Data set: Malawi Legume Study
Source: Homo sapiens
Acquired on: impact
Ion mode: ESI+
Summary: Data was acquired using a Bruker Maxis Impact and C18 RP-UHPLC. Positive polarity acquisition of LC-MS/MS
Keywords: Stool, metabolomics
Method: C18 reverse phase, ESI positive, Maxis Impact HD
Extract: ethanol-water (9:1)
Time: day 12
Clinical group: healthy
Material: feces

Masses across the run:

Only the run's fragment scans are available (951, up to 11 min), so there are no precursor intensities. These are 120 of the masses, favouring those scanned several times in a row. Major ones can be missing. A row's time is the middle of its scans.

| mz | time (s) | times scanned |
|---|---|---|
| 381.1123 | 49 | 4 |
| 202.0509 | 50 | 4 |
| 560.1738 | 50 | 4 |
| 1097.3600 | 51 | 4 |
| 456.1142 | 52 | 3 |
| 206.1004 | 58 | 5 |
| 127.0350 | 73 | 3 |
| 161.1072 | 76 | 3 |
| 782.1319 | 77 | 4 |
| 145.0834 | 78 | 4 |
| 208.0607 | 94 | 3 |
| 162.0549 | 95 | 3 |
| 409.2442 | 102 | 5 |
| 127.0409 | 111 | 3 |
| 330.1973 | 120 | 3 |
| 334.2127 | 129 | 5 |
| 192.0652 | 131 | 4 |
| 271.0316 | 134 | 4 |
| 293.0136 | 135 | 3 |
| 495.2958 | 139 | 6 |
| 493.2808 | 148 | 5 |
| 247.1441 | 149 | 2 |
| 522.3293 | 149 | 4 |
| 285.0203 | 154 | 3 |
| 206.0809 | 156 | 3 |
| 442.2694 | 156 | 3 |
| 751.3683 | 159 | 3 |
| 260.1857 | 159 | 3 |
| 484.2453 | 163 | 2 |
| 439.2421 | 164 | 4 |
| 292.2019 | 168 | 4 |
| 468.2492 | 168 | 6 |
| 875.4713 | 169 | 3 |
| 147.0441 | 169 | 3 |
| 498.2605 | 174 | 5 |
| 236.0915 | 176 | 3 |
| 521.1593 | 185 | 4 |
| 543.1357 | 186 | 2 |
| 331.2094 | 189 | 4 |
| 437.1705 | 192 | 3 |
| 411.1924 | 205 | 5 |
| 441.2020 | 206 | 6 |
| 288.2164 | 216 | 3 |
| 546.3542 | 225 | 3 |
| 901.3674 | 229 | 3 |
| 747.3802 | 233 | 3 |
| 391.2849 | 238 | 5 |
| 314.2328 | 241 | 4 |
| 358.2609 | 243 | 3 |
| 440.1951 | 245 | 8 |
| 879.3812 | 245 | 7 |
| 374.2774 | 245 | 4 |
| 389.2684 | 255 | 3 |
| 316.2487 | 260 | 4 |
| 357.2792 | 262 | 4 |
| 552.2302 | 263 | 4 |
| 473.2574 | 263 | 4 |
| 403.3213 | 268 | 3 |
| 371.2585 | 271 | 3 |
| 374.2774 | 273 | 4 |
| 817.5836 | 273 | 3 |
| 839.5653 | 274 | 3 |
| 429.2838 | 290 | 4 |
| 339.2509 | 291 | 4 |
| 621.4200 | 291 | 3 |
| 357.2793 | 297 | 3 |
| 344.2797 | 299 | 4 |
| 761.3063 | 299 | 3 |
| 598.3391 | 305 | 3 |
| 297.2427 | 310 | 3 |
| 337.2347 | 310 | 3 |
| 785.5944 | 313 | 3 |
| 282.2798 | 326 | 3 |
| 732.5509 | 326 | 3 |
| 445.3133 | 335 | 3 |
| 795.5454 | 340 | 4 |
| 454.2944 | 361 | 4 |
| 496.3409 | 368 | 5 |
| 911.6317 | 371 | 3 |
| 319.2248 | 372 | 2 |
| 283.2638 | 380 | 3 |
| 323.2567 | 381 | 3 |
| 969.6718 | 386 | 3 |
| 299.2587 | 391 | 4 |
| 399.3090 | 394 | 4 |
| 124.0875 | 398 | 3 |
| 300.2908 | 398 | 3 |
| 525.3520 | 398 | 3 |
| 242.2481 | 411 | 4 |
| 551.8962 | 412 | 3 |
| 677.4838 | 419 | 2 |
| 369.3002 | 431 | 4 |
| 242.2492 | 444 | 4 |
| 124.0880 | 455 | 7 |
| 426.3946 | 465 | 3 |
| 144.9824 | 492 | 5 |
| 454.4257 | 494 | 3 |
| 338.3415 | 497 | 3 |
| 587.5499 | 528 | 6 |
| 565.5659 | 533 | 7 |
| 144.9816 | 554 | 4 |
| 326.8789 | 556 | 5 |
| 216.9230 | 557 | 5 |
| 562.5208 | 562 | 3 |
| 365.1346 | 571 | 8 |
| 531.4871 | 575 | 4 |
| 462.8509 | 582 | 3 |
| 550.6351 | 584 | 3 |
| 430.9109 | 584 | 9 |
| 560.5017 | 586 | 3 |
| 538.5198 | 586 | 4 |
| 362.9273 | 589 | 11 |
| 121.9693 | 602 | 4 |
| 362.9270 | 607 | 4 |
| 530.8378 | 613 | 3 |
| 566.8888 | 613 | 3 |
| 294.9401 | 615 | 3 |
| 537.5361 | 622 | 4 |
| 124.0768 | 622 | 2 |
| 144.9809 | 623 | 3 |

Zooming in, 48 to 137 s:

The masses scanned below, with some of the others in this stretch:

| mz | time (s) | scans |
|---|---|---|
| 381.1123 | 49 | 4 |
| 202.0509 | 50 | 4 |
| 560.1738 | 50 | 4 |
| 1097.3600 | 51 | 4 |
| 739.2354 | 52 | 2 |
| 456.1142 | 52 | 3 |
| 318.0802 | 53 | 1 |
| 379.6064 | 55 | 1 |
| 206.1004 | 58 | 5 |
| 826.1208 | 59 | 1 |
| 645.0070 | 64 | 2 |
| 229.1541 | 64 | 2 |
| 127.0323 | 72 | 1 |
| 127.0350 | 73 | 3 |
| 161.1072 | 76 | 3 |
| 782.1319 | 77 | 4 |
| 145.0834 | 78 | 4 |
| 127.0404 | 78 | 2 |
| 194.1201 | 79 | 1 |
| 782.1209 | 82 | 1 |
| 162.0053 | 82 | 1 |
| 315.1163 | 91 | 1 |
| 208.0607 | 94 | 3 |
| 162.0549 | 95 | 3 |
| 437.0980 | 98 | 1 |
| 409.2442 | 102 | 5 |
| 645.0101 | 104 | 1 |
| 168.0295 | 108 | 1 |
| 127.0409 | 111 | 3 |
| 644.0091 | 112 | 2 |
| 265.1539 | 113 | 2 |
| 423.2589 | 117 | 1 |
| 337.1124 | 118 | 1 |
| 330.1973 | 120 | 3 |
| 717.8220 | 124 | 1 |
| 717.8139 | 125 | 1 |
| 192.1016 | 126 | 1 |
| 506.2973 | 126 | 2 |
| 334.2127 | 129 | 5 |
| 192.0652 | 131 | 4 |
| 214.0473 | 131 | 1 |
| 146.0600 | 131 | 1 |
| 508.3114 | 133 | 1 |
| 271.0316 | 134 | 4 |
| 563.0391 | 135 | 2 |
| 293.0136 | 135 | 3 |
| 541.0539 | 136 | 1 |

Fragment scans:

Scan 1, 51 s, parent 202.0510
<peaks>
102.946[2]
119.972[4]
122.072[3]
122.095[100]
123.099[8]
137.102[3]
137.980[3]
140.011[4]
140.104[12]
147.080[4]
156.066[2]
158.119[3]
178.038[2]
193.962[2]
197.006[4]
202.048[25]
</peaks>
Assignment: Likely Cyclamate, O=S(=O)(O)NC1CCCCC1 (C6H13NO3S, [M+Na]+). (p = 0.73). Class: Organic sulfuric acids and derivatives. This scan alone may not settle the call.
Ranked candidates for C6H13NO3S [M+Na]+: Cyclamate, O=S(=O)(O)NC1CCCCC1 73%; something else 27%
Peak formulas, by exact mass: 122.095 C6H13NNa+

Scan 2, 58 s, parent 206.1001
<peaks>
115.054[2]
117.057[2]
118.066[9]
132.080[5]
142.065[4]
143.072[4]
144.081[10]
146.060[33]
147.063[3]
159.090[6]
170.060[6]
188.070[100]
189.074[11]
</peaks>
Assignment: By mass alone: 144.081 C10H10N+, 118.066 C8H8N+. No confident formula. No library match.

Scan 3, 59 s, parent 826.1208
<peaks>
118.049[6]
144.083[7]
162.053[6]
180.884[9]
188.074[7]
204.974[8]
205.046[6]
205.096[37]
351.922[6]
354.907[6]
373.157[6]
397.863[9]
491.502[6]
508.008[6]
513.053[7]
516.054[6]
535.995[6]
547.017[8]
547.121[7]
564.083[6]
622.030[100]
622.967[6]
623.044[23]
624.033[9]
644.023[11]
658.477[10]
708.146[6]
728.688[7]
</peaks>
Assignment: Neutral losses: C8H13NO5 to 623.044. By mass alone: 118.049 C4H8NO3+. No confident formula. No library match.

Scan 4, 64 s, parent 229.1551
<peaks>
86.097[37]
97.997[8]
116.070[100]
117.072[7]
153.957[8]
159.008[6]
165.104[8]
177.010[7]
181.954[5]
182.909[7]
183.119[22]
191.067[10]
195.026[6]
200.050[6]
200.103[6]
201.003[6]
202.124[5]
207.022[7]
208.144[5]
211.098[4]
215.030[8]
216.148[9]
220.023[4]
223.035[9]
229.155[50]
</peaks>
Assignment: C11H21N2O3+; most likely C11H20N2O3 as [M+H]+. No structure assigned. (p = 0.88). Class: Carboxylic acids and derivatives.
Ranked candidates for C11H20N2O3 [M+H]+: H-Ile-Pro-OH, CCC(C)C(N)C(=O)N1CCCC1C(=O)O 22%; Leucylproline, CC(C)CC(N)C(=O)N1CCCC1C(=O)O 3%; something else 75%
Peak formulas, by exact mass: 229.155 C11H21N2O3+ precursor; 116.070 C5H10NO2+; 86.097 C5H12N+

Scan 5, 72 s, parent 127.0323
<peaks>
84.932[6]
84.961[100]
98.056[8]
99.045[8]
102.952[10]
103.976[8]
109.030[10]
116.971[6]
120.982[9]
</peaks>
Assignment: Reads as inorganic or metal-containing ion. This scan alone may not settle the call. (p = 0.65)

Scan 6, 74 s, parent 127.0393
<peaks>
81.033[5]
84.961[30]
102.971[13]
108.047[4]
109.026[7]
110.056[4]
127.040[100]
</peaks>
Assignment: Best ion formula, uncertain: C6H7O3+. This scan alone may not settle the call.

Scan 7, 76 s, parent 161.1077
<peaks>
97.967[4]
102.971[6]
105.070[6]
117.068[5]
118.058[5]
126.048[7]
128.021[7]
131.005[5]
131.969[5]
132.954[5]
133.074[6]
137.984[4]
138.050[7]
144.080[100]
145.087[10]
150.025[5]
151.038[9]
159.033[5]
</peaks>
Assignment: C10H13N2+; most likely C10H12N2 as [M+H]+. No structure assigned. (p = 0.85). Class: Indoles and derivatives. This scan alone may not settle the call.
Ranked candidates for C10H12N2 [M+H]+: Tryptamine, NCCc1c[nH]c2ccccc12 16%; something else 84%
Peak formulas, by exact mass: 144.080 C10H10N+; 105.070 C8H9+

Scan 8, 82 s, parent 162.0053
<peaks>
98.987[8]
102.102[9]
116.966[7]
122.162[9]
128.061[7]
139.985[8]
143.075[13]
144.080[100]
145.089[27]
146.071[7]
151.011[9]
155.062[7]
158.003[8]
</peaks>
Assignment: No confident formula. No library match.

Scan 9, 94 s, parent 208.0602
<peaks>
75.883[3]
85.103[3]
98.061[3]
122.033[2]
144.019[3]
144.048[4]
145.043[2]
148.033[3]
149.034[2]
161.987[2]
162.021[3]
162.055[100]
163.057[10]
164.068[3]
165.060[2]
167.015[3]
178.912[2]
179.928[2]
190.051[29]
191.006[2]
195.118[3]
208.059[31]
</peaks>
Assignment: C10H10NO4+; most likely C10H9NO4 as [M+H]+. No structure assigned. This scan alone may not settle the call. (p = 0.92).
Peak formulas, by exact mass: 208.059 C10H10NO4+ precursor; 190.051 C10H8NO3+; 162.055 C9H8NO2+

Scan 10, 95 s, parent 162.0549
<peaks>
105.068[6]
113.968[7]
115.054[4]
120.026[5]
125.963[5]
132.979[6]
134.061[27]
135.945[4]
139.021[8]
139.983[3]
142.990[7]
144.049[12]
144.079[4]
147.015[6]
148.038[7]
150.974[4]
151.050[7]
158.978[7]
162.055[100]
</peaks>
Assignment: Best ion formula, uncertain: C9H8NO2+. Possibly formed in the source.

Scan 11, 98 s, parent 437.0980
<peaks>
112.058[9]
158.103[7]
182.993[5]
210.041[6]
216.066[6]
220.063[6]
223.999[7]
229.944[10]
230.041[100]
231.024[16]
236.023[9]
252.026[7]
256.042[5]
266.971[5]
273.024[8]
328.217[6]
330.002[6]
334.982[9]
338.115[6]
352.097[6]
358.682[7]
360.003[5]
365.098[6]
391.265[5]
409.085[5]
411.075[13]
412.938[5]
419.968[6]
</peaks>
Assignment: Elutes with scan 9, and the two masses fit one molecule, C10H9NO4, as [M+H]+ there and [2M+Na]+ here. The ion is then C20H18N2NaO8+.
Peak formulas, by exact mass: 256.042 C8H11NNaO7+; 252.026 C12H7NNaO4+; 230.041 C10H9NNaO4+; 216.066 C12H10NO3+; 210.041 C9H8NO5+

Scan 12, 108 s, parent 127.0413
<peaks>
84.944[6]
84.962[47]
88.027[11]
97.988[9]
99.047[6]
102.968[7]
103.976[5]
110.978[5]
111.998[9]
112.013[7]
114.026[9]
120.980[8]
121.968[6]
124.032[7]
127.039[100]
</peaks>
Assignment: Reads as inorganic or metal-containing ion. This scan alone may not settle the call. (p = 0.58)

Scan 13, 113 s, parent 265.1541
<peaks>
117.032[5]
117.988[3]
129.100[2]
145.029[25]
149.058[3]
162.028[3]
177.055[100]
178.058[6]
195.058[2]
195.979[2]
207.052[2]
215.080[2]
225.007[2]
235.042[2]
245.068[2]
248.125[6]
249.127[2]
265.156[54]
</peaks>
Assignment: Likely Feruloylputrescine, COc1cc(C=CC(=O)NCCCCN)ccc1O (C14H20N2O3, [M+H]+). (p = 0.74). Class: Cinnamic acids and derivatives. This scan alone may not settle the call.
Ranked candidates for C14H20N2O3 [M+H]+: Feruloylputrescine, COc1cc(C=CC(=O)NCCCCN)ccc1O 74%; something else 26%
Peak formulas, by exact mass: 265.156 C14H21N2O3+ precursor; 177.055 C10H9O3+ feruloyl acylium; 145.029 C9H5O2+

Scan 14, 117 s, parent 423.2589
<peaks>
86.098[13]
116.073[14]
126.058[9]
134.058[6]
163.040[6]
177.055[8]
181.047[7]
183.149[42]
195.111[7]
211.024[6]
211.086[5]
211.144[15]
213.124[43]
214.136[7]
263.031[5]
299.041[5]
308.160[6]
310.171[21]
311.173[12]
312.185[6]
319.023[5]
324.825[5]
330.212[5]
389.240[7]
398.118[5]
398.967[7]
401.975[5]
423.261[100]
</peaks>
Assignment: C21H35N4O5+; most likely C21H34N4O5 as [M+H]+. No structure assigned. (p = 0.90). Class: Polypeptides. This scan alone may not settle the call.
Ranked candidates for C21H34N4O5 [M+H]+: CC(C)CC(N)C(=O)N1CCCC1C(=O)N1CCCC1C(=O)N1CCCC1C(=O)O (in silico) 10%; CCC(C)C(N)C(=O)N1CCCC1C(=O)N1CCCC1C(=O)N1CCCC1C(=O)O (in silico) 7%; something else 83%
Peak formulas, by exact mass: 423.261 C21H35N4O5+ precursor; 312.185 C19H24N2O2+•; 308.160 C15H22N3O4+; 214.136 C15H18O+•; 213.124 C10H17N2O3+; 211.144 C11H19N2O2+; 211.086 C13H11N2O+; 211.024 C7H5N3O5+•; 183.149 C10H19N2O+; 177.055 C10H9O3+

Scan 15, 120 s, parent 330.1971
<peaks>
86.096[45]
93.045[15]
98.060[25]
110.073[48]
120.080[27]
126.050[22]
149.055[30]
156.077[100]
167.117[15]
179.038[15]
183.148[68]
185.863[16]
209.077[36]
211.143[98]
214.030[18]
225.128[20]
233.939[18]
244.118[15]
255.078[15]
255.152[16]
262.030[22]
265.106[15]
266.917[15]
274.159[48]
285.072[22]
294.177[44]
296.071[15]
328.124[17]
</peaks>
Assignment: Neutral losses: 2 H2O to 294.177. By mass alone: 86.096 C5H12N+. Commonly read as 86.096 (leucine or isoleucine immonium), though other structures fit. No confident formula. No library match.

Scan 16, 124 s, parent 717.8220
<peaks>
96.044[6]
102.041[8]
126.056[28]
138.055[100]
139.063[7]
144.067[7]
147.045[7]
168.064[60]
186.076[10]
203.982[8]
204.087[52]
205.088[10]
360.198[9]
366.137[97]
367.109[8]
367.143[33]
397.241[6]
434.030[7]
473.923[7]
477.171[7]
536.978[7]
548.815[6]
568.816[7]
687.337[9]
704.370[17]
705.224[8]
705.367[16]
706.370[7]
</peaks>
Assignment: By mass alone: 144.067 C6H10NO3+, 126.056 C6H8NO2+. No confident formula. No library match.

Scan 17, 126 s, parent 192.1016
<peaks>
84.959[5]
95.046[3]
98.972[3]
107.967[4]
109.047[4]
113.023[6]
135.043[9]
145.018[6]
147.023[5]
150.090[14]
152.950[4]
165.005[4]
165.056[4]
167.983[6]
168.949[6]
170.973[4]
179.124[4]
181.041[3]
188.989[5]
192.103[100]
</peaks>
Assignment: Best ion formula, uncertain: C11H14NO2+.

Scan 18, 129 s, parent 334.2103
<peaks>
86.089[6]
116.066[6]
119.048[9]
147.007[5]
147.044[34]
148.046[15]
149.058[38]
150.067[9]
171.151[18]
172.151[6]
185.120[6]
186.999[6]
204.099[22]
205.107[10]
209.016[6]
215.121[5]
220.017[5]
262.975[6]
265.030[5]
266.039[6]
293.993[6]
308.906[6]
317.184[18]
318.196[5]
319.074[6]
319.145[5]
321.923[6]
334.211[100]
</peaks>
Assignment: Ion formula C18H28N3O3+; adduct and structure open. This scan alone may not settle the call.

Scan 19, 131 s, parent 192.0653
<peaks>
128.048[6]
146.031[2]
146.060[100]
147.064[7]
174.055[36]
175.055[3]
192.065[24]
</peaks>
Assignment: Tentatively (2-oxo-2,3-dihydro-1H-indol-3-yl)acetic acid, O=C(O)CC1C(O)=Nc2ccccc21 (C10H9NO3, [M+H]+). This scan alone may not settle the call. (p = 0.57).
Ranked candidates for C10H9NO3 [M+H]+: (2-oxo-2,3-dihydro-1H-indol-3-yl)acetic acid, O=C(O)CC1C(O)=Nc2ccccc21 57%; 5-hydroxyindole-3-acetic acid, O=C(O)Cc1c[nH]c2ccc(O)cc12 4%; something else 39%
Peak formulas, by exact mass: 192.065 C10H10NO3+ precursor; 174.055 C10H8NO2+; 146.060 C9H8NO+

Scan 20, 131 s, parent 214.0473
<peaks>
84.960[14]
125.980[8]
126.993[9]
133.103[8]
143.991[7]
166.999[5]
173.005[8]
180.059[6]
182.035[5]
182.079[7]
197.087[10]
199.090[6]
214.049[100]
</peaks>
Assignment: Appears at about the same time as scan 19, and together they fit one molecule, C10H9NO3, as [M+H]+ there and [M+Na]+ here. That would make the ion C10H9NNaO3+.

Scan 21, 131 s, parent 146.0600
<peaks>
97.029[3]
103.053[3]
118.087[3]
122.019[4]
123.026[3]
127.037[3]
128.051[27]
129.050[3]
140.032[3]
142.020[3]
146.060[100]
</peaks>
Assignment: Ion formula C9H8NO+; adduct and structure open. This scan alone may not settle the call.

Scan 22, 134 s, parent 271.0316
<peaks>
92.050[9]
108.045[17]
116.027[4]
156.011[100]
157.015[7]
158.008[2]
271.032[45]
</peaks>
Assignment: sulfamethizole, C9H10N4O2S2, [M+H]+, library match (level 2). SMILES Cc1nnc(NS(=O)(=O)c2ccc(N)cc2)s1 A positional isomer or stereoisomer could give the same spectrum. Compound class: Benzenoids / Benzene and substituted derivatives.
Peak formulas, by exact mass: 271.032 C9H11N4O2S2+ precursor; 158.008 C6H8NS2+; 156.011 C6H6NO2S+ from *S(=O)(=O)c1ccc(N)cc1; 116.027 C3H6N3S+; 108.045 C6H6NO+; 92.050 C6H6N+ from *c1ccc(N)cc1

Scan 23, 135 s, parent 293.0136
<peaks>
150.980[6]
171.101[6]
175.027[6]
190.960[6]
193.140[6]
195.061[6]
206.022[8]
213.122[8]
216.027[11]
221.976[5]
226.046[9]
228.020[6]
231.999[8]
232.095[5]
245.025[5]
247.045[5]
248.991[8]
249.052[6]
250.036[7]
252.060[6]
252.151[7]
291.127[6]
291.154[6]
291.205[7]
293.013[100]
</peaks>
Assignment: Appears at about the same time as scan 22, and together they fit one molecule, C9H10N4O2S2, as [M+H]+ there and [M+Na]+ here. That would make the ion C9H10N4NaO2S2+.

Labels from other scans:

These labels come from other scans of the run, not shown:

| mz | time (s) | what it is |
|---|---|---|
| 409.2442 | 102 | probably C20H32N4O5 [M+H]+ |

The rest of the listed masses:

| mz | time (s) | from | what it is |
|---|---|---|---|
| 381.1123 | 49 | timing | probably [2M+Na]+ of the molecule that gives 202.0509 (likely Cyclamate) |
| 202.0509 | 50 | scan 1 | likely Cyclamate, C6H13NO3S [M+Na]+ |
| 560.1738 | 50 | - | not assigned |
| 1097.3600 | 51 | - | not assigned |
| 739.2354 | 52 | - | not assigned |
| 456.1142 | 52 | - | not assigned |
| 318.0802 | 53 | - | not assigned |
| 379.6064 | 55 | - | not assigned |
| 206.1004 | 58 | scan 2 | not assigned |
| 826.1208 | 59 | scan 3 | not assigned |
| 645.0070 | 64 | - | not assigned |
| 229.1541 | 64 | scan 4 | probably C11H20N2O3 [M+H]+ |
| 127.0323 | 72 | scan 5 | probably an inorganic or metal-containing ion |
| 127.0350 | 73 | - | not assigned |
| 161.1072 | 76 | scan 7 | probably C10H12N2 [M+H]+ |
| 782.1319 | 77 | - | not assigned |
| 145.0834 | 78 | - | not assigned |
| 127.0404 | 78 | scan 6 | tentatively C6H7O3+ |
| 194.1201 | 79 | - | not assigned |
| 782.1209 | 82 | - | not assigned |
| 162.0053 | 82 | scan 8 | not assigned |
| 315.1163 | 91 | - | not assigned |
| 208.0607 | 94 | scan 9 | probably C10H9NO4 [M+H]+ |
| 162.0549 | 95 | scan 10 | tentatively C9H8NO2+ |
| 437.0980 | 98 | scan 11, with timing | probably [2M+Na]+ of the molecule that gives 208.0607 (C10H9NO4) |
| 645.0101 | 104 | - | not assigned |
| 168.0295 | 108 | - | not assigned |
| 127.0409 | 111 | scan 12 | probably an inorganic or metal-containing ion |
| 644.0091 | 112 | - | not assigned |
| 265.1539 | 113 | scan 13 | likely Feruloylputrescine, C14H20N2O3 [M+H]+ |
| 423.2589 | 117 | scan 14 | probably C21H34N4O5 [M+H]+ |
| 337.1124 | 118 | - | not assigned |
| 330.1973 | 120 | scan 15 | not assigned |
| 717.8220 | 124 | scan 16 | not assigned |
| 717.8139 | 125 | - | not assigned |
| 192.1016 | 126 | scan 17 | tentatively C11H14NO2+ |
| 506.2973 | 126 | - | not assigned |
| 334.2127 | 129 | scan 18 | probably C18H28N3O3+ |
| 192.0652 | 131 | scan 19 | tentatively (2-oxo-2,3-dihydro-1H-indol-3-yl)acetic acid, C10H9NO3 [M+H]+ |
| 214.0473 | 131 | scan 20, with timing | probably [M+Na]+ of the molecule that gives 192.0652 (tentatively (2-oxo-2,3-dihydro-1H-indol-3-yl)acetic acid) |
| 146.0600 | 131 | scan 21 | probably C9H8NO+ |
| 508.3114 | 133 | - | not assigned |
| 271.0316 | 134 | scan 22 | putatively sulfamethizole, C9H10N4O2S2 [M+H]+, often an added standard |
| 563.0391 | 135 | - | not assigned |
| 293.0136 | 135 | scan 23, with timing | probably [M+Na]+ of the molecule that gives 271.0316 (putatively sulfamethizole), often an added standard |
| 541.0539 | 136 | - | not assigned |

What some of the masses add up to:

- At 50 s, 2 masses probably come from one molecule, likely Cyclamate (C6H13NO3S): 202.0509 [M+Na]+ and 381.1123 [2M+Na]+.
- At 94 s, 2 masses probably come from one molecule, C10H9NO4: 208.0607 [M+H]+ and 437.0980 [2M+Na]+.
- At 131 s, 2 masses probably come from one molecule, tentatively (2-oxo-2,3-dihydro-1H-indol-3-yl)acetic acid (C10H9NO3): 192.0652 [M+H]+ and 214.0473 [M+Na]+.
- At 134 s, 2 masses probably come from one molecule, putatively sulfamethizole (C9H10N4O2S2), often an added standard: 271.0316 [M+H]+ and 293.0136 [M+Na]+.